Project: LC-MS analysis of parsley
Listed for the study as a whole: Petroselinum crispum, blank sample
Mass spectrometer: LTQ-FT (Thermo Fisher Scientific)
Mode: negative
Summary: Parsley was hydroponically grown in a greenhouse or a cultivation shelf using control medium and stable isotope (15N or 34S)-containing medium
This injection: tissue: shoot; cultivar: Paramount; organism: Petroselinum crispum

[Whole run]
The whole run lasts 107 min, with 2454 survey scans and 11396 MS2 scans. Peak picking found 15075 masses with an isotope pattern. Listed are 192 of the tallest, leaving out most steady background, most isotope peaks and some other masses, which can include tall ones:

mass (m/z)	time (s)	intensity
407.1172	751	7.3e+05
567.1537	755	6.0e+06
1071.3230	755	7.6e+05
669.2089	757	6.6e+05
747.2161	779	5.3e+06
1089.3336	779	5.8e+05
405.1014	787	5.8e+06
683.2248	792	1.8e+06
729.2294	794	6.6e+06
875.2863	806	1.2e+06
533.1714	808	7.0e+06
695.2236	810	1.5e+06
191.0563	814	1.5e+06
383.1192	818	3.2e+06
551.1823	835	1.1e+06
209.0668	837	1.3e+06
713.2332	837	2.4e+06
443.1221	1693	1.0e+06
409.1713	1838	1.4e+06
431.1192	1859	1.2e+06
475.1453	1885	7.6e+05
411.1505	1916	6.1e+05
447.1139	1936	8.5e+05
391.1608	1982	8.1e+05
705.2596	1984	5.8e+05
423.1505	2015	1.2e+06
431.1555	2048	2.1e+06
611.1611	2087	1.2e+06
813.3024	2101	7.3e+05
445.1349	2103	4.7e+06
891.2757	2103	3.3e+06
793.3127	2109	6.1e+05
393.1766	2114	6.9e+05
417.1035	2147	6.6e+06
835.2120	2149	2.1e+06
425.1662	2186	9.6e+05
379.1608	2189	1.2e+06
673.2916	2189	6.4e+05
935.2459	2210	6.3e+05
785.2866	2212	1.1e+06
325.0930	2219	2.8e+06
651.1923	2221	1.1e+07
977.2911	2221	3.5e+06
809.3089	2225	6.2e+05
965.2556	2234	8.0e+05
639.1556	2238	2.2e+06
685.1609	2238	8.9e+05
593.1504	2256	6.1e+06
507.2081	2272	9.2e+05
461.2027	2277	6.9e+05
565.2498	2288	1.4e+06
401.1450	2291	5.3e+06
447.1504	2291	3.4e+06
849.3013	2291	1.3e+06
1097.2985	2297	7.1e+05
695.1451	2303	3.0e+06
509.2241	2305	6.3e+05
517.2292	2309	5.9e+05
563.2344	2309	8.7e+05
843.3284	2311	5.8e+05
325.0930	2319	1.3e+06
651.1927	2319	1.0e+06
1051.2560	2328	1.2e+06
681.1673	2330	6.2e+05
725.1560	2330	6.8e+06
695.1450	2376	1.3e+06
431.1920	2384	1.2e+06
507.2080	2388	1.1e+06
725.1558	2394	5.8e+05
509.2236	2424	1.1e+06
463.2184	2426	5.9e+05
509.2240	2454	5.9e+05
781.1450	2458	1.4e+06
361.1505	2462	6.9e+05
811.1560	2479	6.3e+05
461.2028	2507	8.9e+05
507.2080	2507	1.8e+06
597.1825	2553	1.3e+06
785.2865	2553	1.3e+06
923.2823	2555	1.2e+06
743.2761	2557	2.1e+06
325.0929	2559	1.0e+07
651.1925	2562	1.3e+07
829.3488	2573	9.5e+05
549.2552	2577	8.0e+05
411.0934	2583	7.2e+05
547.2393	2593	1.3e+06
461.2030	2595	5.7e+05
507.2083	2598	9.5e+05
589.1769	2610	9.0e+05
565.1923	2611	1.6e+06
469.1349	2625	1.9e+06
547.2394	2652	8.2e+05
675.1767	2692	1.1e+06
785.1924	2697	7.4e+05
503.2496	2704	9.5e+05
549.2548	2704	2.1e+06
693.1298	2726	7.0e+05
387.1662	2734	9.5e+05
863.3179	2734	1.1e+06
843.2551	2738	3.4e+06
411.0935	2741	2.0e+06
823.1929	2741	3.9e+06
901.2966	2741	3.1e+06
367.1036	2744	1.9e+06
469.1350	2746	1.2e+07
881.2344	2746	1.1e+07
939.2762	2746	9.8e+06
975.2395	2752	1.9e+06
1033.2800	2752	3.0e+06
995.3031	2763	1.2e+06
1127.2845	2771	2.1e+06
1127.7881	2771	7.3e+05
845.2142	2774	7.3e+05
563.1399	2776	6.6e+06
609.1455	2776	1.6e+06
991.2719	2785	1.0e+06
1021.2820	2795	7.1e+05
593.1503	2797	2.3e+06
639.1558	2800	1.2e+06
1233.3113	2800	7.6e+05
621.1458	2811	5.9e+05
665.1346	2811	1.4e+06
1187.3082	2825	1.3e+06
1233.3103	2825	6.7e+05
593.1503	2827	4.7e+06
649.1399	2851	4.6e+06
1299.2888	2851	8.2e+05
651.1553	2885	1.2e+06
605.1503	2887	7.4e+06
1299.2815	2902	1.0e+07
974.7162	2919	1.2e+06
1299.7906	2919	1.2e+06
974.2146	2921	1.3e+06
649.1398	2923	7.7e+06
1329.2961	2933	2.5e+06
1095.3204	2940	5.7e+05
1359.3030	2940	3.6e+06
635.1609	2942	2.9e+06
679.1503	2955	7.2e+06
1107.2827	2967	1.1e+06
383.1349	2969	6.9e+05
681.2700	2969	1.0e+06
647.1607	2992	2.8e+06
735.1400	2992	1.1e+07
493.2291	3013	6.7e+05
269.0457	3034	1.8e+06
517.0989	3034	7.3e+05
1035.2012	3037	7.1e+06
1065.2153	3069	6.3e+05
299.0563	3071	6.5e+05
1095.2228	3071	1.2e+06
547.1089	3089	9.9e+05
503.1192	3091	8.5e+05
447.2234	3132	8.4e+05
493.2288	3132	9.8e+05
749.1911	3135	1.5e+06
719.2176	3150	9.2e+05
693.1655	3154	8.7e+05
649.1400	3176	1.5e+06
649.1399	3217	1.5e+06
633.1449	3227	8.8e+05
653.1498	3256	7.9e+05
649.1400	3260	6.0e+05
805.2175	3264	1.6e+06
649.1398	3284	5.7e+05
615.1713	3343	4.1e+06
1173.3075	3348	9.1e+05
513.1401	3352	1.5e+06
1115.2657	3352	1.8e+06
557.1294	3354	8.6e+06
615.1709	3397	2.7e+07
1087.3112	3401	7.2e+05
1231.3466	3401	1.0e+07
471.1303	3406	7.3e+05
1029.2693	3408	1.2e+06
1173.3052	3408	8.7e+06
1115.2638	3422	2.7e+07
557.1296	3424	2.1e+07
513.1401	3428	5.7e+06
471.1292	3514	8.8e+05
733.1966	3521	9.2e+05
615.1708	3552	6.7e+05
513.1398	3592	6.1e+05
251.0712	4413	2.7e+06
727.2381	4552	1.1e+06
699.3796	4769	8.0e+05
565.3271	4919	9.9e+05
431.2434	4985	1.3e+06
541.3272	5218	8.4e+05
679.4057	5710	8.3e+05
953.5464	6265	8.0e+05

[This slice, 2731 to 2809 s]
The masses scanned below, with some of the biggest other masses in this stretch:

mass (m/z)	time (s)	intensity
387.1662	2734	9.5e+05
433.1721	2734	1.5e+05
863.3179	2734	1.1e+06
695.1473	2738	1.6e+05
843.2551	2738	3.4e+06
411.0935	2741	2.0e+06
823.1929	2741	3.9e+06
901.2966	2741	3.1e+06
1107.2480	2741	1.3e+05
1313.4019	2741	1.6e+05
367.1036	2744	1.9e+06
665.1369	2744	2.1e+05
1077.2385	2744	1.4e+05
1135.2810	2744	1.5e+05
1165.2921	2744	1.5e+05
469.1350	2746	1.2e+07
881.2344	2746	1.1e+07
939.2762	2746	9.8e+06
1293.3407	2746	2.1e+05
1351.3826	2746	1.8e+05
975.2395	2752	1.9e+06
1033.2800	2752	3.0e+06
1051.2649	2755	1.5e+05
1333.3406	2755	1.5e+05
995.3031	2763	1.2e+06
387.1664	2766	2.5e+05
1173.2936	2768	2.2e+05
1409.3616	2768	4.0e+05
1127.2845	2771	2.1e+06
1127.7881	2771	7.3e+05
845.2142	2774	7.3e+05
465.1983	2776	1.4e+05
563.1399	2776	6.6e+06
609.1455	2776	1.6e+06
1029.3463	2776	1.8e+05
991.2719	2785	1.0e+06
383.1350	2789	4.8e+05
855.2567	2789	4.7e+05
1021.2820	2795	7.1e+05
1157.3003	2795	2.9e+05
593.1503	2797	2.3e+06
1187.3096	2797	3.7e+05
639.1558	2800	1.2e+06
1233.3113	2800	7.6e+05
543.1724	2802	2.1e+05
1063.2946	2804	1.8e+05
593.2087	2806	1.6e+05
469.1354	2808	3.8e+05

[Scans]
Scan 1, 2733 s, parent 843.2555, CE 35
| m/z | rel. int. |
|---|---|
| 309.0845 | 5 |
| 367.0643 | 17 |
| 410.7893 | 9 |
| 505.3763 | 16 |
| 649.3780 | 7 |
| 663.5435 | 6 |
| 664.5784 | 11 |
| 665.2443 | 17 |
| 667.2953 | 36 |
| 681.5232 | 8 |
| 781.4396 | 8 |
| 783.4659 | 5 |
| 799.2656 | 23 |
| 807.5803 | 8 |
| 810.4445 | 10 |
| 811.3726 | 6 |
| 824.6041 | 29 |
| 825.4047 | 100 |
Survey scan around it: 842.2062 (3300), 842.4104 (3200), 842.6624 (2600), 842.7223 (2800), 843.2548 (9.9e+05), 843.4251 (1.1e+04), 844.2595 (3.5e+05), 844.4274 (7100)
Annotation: Best ion formula, uncertain: C37H47O22-. Some main peaks are unassigned, so the spectrum may be mixed.

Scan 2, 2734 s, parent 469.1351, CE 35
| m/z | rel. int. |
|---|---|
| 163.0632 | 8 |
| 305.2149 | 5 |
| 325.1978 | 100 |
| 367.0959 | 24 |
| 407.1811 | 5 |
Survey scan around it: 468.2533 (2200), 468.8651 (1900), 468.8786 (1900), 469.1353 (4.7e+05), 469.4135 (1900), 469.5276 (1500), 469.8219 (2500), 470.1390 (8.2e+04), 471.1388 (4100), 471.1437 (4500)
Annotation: Ion formula C21H25O12-; adduct and structure open. This scan alone may not settle the call. Some main peaks are unassigned, so the spectrum may be mixed.

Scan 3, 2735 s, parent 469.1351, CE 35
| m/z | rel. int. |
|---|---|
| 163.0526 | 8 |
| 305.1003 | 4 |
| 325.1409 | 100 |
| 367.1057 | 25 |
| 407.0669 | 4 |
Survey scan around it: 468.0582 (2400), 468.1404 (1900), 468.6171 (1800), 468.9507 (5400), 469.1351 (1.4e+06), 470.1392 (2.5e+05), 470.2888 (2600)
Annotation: Ion formula C21H25O12-; adduct and structure open. This scan alone may not settle the call. Some main peaks are unassigned, so the spectrum may be mixed.

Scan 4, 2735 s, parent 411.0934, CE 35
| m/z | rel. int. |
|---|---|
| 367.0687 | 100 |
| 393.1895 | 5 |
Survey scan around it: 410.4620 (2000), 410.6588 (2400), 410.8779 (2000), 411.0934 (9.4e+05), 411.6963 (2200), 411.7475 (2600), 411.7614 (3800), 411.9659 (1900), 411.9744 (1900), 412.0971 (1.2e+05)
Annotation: Ranked ion formulas (unconfirmed): C18H19O11-, score 0.81. The first would be C18H20O11 as [M-H]-.

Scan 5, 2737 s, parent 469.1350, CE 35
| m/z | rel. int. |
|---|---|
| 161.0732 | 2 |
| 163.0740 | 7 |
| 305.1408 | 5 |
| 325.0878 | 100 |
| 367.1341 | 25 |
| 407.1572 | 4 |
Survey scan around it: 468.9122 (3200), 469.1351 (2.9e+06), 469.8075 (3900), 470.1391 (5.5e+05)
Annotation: Ion formula C21H25O12-; adduct and structure open. This scan alone may not settle the call. Some main peaks are unassigned, so the spectrum may be mixed.

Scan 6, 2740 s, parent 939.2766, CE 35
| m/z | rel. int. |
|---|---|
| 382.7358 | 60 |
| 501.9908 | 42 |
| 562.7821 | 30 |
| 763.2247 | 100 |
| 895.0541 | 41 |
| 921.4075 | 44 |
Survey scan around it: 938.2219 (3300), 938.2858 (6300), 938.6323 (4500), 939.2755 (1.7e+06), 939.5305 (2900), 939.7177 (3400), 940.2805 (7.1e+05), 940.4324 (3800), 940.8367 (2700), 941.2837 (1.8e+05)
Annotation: Likely formula C42H52O24 ([M-H]-, ion C42H51O24-). Some main peaks are unassigned, so the spectrum may be mixed.

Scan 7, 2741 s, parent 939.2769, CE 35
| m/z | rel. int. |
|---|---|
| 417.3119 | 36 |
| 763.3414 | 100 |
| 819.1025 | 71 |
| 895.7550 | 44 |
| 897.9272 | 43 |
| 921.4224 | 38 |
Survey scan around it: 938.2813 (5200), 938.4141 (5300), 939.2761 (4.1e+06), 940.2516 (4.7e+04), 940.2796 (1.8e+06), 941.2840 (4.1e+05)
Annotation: Best ion formula, uncertain: C42H51O24-. This scan alone may not settle the call. Some main peaks are unassigned, so the spectrum may be mixed.

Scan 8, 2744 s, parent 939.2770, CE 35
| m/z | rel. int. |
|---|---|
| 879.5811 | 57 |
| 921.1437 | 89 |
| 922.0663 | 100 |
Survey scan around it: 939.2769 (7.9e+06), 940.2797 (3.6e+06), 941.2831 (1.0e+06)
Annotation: Best ion formula, uncertain: C42H51O24-. This scan alone may not settle the call. Some main peaks are unassigned, so the spectrum may be mixed.

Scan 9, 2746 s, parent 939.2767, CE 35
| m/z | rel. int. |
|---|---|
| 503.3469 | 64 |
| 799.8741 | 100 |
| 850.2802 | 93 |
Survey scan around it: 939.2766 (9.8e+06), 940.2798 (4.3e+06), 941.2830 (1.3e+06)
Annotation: Best ion formula, uncertain: C42H51O24-. This scan alone may not settle the call. Some main peaks are unassigned, so the spectrum may be mixed.

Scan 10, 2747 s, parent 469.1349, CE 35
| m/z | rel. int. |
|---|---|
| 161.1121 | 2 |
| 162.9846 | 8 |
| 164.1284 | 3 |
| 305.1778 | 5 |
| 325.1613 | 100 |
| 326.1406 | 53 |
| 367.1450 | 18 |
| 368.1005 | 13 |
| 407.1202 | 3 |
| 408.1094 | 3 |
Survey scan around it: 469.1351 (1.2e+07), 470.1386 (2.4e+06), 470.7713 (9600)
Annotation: Ion formula C21H25O12-; adduct and structure open. This scan alone may not settle the call. Some main peaks are unassigned, so the spectrum may be mixed.

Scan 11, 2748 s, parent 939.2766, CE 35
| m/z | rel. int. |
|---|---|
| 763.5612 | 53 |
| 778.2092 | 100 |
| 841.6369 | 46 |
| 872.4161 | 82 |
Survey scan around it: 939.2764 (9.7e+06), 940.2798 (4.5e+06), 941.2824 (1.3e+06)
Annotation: Best ion formula, uncertain: C42H51O24-. This scan alone may not settle the call. Some main peaks are unassigned, so the spectrum may be mixed.

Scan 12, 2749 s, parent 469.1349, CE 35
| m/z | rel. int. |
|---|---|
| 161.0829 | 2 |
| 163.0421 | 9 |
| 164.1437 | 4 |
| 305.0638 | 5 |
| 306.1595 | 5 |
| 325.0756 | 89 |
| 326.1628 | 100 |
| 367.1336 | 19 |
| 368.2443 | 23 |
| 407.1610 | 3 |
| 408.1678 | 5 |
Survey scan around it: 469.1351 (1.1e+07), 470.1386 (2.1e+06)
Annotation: Ion formula C21H25O12-; adduct and structure open. This scan alone may not settle the call. Some main peaks are unassigned, so the spectrum may be mixed.

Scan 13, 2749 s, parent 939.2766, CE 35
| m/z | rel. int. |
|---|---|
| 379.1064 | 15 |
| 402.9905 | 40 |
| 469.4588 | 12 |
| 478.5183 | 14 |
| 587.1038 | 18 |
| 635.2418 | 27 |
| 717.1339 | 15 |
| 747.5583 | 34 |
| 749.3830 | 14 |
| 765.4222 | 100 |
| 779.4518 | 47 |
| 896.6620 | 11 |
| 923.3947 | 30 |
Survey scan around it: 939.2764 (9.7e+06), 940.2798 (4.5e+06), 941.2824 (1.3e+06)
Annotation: Best ion formula, uncertain: C42H51O24-. This scan alone may not settle the call. Some main peaks are unassigned, so the spectrum may be mixed.

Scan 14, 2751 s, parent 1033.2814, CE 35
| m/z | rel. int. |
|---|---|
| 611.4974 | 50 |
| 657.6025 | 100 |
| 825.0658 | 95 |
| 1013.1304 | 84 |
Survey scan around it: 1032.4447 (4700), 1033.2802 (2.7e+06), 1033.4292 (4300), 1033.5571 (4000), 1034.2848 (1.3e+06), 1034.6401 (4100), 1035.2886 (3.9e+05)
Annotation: Best ion formula, uncertain: C47H53O26-. This scan alone may not settle the call. Some main peaks are unassigned, so the spectrum may be mixed.

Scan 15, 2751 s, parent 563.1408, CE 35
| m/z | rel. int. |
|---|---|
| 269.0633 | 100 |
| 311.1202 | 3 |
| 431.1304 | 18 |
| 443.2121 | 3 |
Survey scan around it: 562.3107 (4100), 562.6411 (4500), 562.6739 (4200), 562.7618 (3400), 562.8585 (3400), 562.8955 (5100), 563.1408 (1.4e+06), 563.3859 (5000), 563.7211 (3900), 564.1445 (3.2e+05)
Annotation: Ion formula C26H27O14-; adduct and structure open. This scan alone may not settle the call.

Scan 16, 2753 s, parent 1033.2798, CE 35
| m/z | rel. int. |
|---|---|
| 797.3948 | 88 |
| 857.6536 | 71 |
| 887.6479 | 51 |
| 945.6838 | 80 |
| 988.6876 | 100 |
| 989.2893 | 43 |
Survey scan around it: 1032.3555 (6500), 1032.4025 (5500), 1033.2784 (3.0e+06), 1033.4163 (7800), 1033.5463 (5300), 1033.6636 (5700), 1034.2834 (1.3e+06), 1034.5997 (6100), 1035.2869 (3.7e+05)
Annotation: Best ion formula, uncertain: C47H53O26-. This scan alone may not settle the call. Some main peaks are unassigned, so the spectrum may be mixed.

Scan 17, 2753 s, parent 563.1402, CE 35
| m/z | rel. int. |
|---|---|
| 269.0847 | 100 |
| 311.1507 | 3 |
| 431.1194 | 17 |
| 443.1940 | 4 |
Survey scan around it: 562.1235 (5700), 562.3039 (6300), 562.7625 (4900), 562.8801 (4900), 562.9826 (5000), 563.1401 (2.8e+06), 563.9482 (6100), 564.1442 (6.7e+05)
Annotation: Best ion formula, uncertain: C26H27O14-. This scan alone may not settle the call. Some main peaks are unassigned, so the spectrum may be mixed.

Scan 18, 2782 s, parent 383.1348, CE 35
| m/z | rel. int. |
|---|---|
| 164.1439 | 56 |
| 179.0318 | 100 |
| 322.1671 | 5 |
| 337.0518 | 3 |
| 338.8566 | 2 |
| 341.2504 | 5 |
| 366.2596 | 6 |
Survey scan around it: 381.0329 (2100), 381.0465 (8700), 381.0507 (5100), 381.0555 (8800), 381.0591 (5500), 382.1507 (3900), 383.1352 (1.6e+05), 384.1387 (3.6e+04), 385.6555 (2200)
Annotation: Best ion formula, uncertain: C18H23O9-. This scan alone may not settle the call. Some main peaks are unassigned, so the spectrum may be mixed.

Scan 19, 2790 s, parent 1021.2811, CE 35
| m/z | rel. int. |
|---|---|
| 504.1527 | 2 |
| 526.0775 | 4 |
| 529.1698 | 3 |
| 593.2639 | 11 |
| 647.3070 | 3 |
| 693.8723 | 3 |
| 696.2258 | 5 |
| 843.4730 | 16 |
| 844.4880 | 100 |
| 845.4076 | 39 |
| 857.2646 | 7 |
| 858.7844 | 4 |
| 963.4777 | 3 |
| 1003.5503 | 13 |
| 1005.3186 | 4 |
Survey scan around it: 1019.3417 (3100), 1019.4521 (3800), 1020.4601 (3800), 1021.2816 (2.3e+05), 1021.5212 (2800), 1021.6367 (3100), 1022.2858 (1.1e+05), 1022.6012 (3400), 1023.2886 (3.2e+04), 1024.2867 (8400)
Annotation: Best ion formula, uncertain: C46H53O26-. This scan alone may not settle the call. Some main peaks are unassigned, so the spectrum may be mixed.

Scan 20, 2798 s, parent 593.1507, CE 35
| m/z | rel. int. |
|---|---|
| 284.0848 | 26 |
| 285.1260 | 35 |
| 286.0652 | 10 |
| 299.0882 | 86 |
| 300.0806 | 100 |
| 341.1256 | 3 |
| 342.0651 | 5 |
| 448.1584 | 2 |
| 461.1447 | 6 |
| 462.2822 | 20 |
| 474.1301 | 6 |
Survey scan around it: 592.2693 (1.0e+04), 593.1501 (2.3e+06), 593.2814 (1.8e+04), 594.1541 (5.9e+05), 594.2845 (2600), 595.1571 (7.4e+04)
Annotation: Best ion formula, uncertain: C27H29O15-.

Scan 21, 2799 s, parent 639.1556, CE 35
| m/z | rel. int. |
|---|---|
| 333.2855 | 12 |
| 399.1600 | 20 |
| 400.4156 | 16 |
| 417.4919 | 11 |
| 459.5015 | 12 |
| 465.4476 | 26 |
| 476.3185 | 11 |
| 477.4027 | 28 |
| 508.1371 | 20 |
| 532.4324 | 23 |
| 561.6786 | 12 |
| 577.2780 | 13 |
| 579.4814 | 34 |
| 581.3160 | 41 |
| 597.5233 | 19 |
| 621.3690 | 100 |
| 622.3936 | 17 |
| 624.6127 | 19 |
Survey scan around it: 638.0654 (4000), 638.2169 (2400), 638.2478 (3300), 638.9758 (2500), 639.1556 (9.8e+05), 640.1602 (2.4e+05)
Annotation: Best ion formula, uncertain: C28H31O17-. This scan alone may not settle the call. Some main peaks are unassigned, so the spectrum may be mixed.

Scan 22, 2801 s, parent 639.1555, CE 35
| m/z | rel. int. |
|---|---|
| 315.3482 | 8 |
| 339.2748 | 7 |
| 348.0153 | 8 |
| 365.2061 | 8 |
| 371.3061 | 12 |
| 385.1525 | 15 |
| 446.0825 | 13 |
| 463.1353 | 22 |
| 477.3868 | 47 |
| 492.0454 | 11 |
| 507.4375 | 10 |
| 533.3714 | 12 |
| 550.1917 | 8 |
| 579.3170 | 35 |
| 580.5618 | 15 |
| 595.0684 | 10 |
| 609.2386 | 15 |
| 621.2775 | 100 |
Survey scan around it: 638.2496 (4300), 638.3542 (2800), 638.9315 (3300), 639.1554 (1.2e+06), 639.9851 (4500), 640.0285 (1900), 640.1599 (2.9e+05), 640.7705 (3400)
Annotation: Best ion formula, uncertain: C28H31O17-. This scan alone may not settle the call. Some main peaks are unassigned, so the spectrum may be mixed.

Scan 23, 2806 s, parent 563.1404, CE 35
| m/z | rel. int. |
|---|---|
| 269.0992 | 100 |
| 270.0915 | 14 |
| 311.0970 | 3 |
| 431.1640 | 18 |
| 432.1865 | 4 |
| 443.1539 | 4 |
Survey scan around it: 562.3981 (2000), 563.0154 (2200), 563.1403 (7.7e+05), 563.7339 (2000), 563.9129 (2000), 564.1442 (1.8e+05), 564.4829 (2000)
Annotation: Ion formula C26H27O14-; adduct and structure open. This scan alone may not settle the call.

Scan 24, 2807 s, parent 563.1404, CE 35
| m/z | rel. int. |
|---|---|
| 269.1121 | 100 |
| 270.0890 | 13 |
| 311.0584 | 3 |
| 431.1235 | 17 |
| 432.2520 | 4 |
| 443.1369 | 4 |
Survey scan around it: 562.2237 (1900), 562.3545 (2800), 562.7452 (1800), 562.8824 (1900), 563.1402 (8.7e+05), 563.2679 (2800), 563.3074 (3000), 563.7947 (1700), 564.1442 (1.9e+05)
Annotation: Best ion formula, uncertain: C26H27O14-. This ion alone may not settle the call. Some main peaks are unassigned, so the spectrum may be mixed.

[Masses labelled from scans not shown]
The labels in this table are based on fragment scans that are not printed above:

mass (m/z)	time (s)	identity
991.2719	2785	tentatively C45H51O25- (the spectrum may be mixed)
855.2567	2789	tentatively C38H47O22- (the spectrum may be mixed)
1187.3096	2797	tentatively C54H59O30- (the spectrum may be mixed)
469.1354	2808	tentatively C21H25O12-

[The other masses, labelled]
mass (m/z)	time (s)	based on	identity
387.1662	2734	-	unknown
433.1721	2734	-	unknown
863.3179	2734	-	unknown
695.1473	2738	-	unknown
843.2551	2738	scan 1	tentatively C37H47O22- (the spectrum may be mixed)
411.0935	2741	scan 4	unknown
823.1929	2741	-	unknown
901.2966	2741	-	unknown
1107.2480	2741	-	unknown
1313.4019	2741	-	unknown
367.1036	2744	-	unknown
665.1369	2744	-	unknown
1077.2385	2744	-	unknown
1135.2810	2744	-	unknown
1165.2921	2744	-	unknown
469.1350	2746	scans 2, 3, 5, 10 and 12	probably C21H25O12- (the spectrum may be mixed)
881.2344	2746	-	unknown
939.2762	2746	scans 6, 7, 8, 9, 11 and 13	probably C42H52O24 [M-H]- (the spectrum may be mixed)
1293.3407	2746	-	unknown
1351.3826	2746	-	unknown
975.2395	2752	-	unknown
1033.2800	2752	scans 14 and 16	tentatively C47H53O26- (the spectrum may be mixed)
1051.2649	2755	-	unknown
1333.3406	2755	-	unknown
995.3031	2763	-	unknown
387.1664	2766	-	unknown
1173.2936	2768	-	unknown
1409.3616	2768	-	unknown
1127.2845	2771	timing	probably [2M-H]- of the molecule that gives 563.1399 (C26H28O14)
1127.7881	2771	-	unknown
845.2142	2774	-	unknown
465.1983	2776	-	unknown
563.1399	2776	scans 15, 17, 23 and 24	probably C26H27O14-, which with 609.1455 and 1127.2845 fits [M-H]- of C26H28O14
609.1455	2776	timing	probably [M+HCOO]- of the molecule that gives 563.1399 (C26H28O14)
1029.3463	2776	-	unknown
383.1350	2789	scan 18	tentatively C18H23O9- (the spectrum may be mixed)
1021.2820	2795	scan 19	tentatively C46H53O26- (the spectrum may be mixed)
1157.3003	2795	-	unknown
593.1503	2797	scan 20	tentatively C27H29O15-
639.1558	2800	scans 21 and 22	tentatively C28H31O17- (the spectrum may be mixed)
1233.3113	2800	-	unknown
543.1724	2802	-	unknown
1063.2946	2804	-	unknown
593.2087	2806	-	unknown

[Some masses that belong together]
- At 2776 s, 3 masses probably come from one molecule, C26H28O14: 563.1399 [M-H]-, 609.1455 [M+HCOO]- and 1127.2845 [2M-H]-.